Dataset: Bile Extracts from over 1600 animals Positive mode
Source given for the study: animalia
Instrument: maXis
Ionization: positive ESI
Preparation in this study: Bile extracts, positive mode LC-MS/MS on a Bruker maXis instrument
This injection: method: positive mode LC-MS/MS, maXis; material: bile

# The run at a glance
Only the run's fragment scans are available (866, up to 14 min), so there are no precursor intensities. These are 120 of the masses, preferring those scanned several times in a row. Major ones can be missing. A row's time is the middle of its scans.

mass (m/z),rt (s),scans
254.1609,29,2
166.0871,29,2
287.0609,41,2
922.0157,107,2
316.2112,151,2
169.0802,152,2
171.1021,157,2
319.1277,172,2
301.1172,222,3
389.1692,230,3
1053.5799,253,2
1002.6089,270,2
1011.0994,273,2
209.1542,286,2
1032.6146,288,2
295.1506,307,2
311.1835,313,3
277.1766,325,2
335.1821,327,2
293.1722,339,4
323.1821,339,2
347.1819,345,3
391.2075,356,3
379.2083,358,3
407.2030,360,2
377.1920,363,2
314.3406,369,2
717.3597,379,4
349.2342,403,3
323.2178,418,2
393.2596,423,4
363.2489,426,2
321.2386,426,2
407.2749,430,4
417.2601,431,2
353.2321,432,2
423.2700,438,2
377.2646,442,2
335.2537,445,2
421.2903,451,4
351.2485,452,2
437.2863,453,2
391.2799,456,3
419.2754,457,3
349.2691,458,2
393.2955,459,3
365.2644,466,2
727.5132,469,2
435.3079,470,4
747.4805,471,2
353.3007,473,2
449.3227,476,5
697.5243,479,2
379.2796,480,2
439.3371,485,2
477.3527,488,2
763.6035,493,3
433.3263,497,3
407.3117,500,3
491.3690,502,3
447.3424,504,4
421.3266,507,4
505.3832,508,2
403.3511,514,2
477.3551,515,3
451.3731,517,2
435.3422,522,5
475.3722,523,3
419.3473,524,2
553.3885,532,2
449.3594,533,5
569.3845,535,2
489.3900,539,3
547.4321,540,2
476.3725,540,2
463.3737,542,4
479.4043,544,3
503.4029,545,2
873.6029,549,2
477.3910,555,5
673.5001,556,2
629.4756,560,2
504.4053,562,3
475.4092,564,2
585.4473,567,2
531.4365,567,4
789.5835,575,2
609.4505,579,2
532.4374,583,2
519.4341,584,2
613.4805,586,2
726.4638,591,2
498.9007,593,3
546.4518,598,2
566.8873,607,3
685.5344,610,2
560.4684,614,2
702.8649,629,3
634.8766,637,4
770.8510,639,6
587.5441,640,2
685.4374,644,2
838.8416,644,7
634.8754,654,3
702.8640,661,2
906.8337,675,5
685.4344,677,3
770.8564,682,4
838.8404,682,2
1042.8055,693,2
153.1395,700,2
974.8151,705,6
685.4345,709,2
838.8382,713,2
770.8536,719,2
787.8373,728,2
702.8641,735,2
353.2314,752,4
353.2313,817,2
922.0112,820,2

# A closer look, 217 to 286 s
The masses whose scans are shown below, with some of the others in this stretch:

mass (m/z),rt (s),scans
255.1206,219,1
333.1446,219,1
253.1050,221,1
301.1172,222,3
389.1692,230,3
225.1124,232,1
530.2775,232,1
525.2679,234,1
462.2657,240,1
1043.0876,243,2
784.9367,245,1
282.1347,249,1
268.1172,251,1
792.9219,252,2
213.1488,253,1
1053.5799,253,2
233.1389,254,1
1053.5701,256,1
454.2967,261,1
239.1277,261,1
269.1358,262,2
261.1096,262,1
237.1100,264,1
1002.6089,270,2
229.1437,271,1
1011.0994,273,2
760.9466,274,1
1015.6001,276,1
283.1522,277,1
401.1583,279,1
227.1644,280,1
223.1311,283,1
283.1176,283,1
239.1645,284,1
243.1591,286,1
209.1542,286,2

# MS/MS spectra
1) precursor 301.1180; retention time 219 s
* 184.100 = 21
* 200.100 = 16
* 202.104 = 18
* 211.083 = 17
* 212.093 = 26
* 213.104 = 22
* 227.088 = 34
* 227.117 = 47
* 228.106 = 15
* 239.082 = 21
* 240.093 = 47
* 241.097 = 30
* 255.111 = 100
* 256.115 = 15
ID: Likely formula C16H16N2O4 ([M+H]+, ion C16H17N2O4+). (p = 0.73).
Fragment ions: 212.093 C10H14NO4+; 227.117 C14H15N2O+; 239.082 C14H11N2O2+; 241.097 C14H13N2O2+; 255.111 C15H15N2O2+

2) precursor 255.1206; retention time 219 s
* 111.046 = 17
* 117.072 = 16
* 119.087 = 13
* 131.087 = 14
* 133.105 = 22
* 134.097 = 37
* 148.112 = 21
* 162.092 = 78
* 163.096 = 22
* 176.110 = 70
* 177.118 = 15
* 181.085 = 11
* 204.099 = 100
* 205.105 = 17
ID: Ion formula probably C13H19O5+. This spectrum alone may not be enough to confirm it. Some main peaks are unassigned, so the spectrum may be mixed.

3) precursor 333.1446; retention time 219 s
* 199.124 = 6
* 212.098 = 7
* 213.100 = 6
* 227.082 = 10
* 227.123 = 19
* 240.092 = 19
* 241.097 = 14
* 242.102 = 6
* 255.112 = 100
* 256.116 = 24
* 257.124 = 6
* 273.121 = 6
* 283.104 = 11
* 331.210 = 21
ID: Likely formula C17H20N2O5 ([M+H]+, ion C17H21N2O5+). (p = 0.87).
Fragment ions: 199.124 C13H15N2+; 227.082 C13H11N2O2+; 241.097 C14H13N2O2+; 255.112 C15H15N2O2+; 273.121 C15H17N2O3+

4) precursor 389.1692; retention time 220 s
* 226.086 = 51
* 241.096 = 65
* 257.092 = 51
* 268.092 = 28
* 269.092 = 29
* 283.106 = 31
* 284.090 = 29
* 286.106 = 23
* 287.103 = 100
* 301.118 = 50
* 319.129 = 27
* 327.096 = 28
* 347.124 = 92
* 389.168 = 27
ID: Ion formula probably C20H25N2O6+. (p = 0.54).
Fragment ions: 226.086 C14H12NO2+; 241.096 C14H13N2O2+; 257.092 C14H13N2O3+; 269.092 C15H13N2O3+; 283.106 C16H15N2O3+; 284.090 C16H14NO4+; 286.106 C16H16NO4+; 287.103 C15H15N2O4+; 301.118 C16H17N2O4+; 319.129 C16H19N2O5+; 327.096 C17H15N2O5+; 347.124 C17H19N2O6+; 389.168 precursor

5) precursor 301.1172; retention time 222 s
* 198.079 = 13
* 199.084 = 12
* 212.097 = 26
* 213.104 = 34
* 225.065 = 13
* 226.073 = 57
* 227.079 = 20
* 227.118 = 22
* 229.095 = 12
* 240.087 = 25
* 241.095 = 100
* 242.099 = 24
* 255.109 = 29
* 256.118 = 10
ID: Likely formula C16H16N2O4 ([M+H]+, ion C16H17N2O4+). (p = 0.75).
Fragment ions: 213.104 C13H13N2O+; 225.065 C13H9N2O2+; 227.118 C14H15N2O+; 229.095 C13H13N2O2+; 241.095 C14H13N2O2+

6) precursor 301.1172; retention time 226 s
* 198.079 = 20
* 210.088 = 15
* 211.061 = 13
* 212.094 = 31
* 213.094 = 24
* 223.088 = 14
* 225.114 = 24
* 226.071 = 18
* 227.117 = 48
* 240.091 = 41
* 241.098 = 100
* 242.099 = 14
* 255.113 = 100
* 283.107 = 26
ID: Likely formula C16H16N2O4 ([M+H]+, ion C16H17N2O4+). (p = 0.82).
Fragment ions: 223.088 C14H11N2O+; 227.117 C14H15N2O+; 241.098 C14H13N2O2+; 255.113 C15H15N2O2+; 283.107 C16H15N2O3+

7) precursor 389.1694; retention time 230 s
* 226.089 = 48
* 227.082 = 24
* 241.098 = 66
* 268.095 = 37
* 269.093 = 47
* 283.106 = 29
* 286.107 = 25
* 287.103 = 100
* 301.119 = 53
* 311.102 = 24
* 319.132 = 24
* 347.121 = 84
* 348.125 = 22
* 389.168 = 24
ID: Ion formula probably C20H25N2O6+. (p = 0.54).
Fragment ions: 227.082 C13H11N2O2+; 241.098 C14H13N2O2+; 268.095 C16H14NO3+; 269.093 C15H13N2O3+; 283.106 C16H15N2O3+; 286.107 C16H16NO4+; 287.103 C15H15N2O4+; 301.119 C16H17N2O4+; 311.102 C17H15N2O4+; 347.121 C17H19N2O6+; 389.168 precursor

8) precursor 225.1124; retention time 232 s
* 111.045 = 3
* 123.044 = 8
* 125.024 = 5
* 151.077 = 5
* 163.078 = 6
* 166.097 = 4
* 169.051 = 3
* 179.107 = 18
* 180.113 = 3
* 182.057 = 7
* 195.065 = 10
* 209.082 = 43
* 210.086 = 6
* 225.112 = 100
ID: Ion formula probably C12H17O4+. (p = 0.78).
Fragment ions: 111.045 C6H7O2+; 123.044 C7H7O2+; 125.024 C6H5O3+; 169.051 C8H9O4+; 179.107 C11H15O2+; 195.065 C10H11O4+; 209.082 C11H13O4+; 225.112 precursor

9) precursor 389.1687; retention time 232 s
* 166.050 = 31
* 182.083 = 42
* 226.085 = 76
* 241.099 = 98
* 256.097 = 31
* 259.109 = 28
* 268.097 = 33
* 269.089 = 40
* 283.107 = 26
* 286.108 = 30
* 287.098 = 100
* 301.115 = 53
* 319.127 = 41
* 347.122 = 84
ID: Ion formula probably C20H25N2O6+. (p = 0.54).
Fragment ions: 166.050 C8H8NO3+; 226.085 C14H12NO2+; 241.099 C14H13N2O2+; 256.097 C15H14NO3+; 268.097 C16H14NO3+; 283.107 C16H15N2O3+; 286.108 C16H16NO4+; 301.115 C16H17N2O4+; 319.127 C16H19N2O5+; 347.122 C17H19N2O6+

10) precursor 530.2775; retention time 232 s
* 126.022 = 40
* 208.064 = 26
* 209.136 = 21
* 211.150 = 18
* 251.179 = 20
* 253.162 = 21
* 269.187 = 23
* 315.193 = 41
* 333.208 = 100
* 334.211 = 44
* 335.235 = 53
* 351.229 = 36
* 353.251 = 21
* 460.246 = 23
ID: Ion formula probably C26H44NO8S+. (p = 0.88).
Fragment ions: 208.064 C7H14NO4S+; 209.136 C13H21S+; 211.150 C13H23S+; 251.179 C19H23+; 315.193 C20H27O3+; 335.235 C24H31O+; 351.229 C24H31O2+

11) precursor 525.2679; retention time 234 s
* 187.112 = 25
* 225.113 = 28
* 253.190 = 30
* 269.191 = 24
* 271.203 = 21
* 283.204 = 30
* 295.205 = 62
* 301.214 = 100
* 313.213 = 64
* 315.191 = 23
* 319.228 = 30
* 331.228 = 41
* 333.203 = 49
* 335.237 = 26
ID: Likely formula C27H40O10 ([M+H]+, ion C27H41O10+). (p = 0.74).
Possible structures for C27H40O10 [M+H]+ (probability): 0.08 CC12CC(=O)C3C(CCC4CC(O)CCC43C)C1CCC2C(=O)COC1OC(C(=O)O)C(O)C(O)C1O; 0.07 CC12CC(=O)C3C(CCC4CC(OC5OC(C(=O)O)C(O)C(O)C5O)CCC43C)C1CCC2C(=O)CO; 0.03 CC12CCC(=O)CC1CCC1C2CCC2(C)C1CCC2(O)C(=O)COC1OC(C(=O)O)C(O)C(O)C1O (in silico); 0.82 something else
Fragment ions: 187.112 C13H15O+; 225.113 C12H17O4+; 269.191 C19H25O+; 283.204 C20H27O+; 295.205 C21H27O+; 301.214 C20H29O2+; 313.213 C21H29O2+; 319.228 C20H31O3+; 331.228 C21H31O3+; 333.203 C20H29O4+; 335.237 C24H31O+

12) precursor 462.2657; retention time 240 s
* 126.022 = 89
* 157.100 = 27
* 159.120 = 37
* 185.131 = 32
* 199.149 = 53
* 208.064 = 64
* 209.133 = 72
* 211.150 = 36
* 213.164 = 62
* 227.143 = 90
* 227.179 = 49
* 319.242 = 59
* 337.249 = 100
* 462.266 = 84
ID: Ion formula probably C26H40NO4S+. (p = 0.64).
Fragment ions: 126.022 C2H8NO3S+; 157.100 C12H13+; 159.120 C9H19S+; 185.131 C14H17+; 199.149 C15H19+; 208.064 C7H14NO4S+; 209.133 C16H17+; 211.150 C13H23S+; 213.164 C16H21+; 227.143 C16H19O+; 227.179 C17H23+; 319.242 C24H31+; 337.249 C24H33O+; 462.266 precursor

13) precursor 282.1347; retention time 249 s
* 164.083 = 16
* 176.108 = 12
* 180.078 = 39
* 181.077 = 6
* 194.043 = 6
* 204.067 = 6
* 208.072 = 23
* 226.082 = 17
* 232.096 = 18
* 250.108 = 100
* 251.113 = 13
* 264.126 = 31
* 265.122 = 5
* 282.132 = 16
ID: Precursor loses H2O to 264.126, CH4O to 250.108. No formula scored well. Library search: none.

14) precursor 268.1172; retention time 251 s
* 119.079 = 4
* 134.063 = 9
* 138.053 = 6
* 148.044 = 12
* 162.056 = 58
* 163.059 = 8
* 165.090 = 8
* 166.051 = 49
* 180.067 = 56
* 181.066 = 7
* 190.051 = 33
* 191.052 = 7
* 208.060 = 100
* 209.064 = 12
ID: Likely formula C13H17NO5 ([M+H]+, ion C13H18NO5+). (p = 0.88).
Fragment ions: 162.056 C9H8NO2+; 165.090 C10H13O2+; 180.067 C9H10NO3+; 208.060 C10H10NO4+

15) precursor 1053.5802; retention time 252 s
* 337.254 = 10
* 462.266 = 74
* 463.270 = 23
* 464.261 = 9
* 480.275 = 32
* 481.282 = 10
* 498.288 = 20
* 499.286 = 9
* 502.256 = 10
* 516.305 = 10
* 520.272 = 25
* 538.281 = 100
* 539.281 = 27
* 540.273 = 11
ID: The ion is C52H90N2NaO14S2+.

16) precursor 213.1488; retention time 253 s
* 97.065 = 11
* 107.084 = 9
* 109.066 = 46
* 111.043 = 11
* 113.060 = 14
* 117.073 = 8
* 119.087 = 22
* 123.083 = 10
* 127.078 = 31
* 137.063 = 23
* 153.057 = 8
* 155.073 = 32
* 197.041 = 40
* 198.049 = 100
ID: No formula scored well. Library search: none.

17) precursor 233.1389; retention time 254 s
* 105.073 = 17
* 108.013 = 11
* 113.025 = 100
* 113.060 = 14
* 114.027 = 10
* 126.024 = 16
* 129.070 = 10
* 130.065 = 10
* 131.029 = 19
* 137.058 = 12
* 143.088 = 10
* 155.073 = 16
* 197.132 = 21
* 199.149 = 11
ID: Ion formula probably C11H21O5+. Some main peaks are unassigned, so the spectrum may be mixed.

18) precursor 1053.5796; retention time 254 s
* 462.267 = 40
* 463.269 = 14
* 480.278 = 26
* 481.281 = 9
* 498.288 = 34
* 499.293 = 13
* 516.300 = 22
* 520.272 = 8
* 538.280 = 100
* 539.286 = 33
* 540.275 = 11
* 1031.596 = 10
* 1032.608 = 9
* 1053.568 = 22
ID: The ion is C52H90N2NaO14S2+.

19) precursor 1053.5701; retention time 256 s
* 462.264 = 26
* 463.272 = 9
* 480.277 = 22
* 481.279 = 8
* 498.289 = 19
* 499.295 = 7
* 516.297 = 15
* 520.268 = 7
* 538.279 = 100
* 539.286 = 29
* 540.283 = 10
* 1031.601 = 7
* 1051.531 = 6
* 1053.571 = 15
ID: The ion is C52H90N2NaO14S2+. Some main peaks are unassigned, so the spectrum may be mixed.

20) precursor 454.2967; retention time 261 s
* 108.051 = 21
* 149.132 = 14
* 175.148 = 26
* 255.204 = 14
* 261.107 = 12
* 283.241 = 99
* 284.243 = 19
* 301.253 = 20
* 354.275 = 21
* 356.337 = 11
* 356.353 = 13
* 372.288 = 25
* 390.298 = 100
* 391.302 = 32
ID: Small ions: 149.132 C11H17+. No formula scored well. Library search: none.

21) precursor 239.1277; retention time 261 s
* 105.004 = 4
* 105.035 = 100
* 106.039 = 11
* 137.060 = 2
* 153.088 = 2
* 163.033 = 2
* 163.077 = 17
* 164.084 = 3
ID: Ion formula probably C13H19O4+. A better scan would help confirm this.

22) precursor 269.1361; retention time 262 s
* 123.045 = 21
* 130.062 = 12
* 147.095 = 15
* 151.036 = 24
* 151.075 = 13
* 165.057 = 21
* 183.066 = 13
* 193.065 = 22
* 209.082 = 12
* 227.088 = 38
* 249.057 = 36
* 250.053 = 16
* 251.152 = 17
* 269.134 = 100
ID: Precursor loses C3H6 to 227.088. No formula scored well. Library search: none.

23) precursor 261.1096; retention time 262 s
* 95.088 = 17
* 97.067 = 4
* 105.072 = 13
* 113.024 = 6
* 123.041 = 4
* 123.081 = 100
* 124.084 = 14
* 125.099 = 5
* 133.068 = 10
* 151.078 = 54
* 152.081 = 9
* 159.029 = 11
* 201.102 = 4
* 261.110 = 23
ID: Ion formula probably C13H18NaO4+. Another ion of the same compound would help confirm this.

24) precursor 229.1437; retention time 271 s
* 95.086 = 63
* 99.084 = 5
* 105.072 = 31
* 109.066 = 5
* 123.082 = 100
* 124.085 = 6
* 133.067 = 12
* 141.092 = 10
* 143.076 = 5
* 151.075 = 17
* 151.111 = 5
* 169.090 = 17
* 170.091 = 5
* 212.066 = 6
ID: Ion formula probably C12H21O4+. Some main peaks are unassigned, so the spectrum may be mixed.

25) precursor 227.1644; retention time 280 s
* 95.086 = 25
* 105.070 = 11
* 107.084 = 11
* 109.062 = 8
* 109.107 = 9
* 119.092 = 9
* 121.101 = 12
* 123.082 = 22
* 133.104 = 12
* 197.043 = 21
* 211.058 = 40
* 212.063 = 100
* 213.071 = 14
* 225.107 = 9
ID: Ion formula probably C13H23O3+. Some main peaks are unassigned, so the spectrum may be mixed.

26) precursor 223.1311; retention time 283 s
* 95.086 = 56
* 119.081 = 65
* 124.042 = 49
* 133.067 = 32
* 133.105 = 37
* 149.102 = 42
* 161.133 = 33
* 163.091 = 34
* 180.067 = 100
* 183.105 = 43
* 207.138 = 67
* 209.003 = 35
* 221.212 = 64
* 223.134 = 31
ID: The ion is C13H19O3+. A better scan would help confirm this. Some main peaks are unassigned, so the spectrum may be mixed.

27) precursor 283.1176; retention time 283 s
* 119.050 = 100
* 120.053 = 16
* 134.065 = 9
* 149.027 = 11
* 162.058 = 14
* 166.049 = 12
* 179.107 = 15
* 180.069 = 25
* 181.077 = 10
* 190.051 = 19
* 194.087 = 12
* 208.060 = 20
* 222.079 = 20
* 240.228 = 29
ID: No formula scored well. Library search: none.

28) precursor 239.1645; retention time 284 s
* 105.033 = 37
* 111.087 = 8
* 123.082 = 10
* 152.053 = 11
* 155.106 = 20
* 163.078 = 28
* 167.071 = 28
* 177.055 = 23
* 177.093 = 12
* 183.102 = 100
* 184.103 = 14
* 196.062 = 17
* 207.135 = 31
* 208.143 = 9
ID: Ion formula probably C14H23O3+. (p = 0.87).
Fragment ions: 105.033 C7H5O+; 155.106 C9H15O2+; 167.071 C9H11O3+; 183.102 C10H15O3+

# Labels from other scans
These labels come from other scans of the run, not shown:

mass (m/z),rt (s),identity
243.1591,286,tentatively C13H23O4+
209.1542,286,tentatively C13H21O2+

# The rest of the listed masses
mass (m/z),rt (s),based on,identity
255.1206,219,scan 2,tentatively C13H19O5+ (the spectrum may be mixed)
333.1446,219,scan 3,probably C17H20N2O5 [M+H]+
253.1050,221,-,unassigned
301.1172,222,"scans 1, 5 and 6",probably C16H16N2O4 [M+H]+
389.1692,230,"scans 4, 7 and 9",tentatively C20H25N2O6+
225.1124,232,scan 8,tentatively C12H17O4+
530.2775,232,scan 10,tentatively C26H44NO8S+
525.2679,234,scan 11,probably C27H40O10 [M+H]+
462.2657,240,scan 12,tentatively C26H40NO4S+
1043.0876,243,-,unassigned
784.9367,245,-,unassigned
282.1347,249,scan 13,unassigned
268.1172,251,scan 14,probably C13H17NO5 [M+H]+
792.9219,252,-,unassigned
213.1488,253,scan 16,unassigned
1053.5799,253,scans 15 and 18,probably C52H90N2NaO14S2+
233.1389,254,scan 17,tentatively C11H21O5+ (the spectrum may be mixed)
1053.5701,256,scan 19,probably C52H90N2NaO14S2+ (the spectrum may be mixed)
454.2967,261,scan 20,unassigned
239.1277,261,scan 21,tentatively C13H19O4+
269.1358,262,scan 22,unassigned
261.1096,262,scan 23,tentatively C13H18NaO4+
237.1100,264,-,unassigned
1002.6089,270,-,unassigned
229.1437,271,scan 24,tentatively C12H21O4+ (the spectrum may be mixed)
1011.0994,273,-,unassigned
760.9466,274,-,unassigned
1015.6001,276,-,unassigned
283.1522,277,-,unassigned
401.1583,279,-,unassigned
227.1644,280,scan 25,tentatively C13H23O3+ (the spectrum may be mixed)
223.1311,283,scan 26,probably C13H19O3+ (the spectrum may be mixed)
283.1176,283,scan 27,unassigned
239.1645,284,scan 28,tentatively C14H23O3+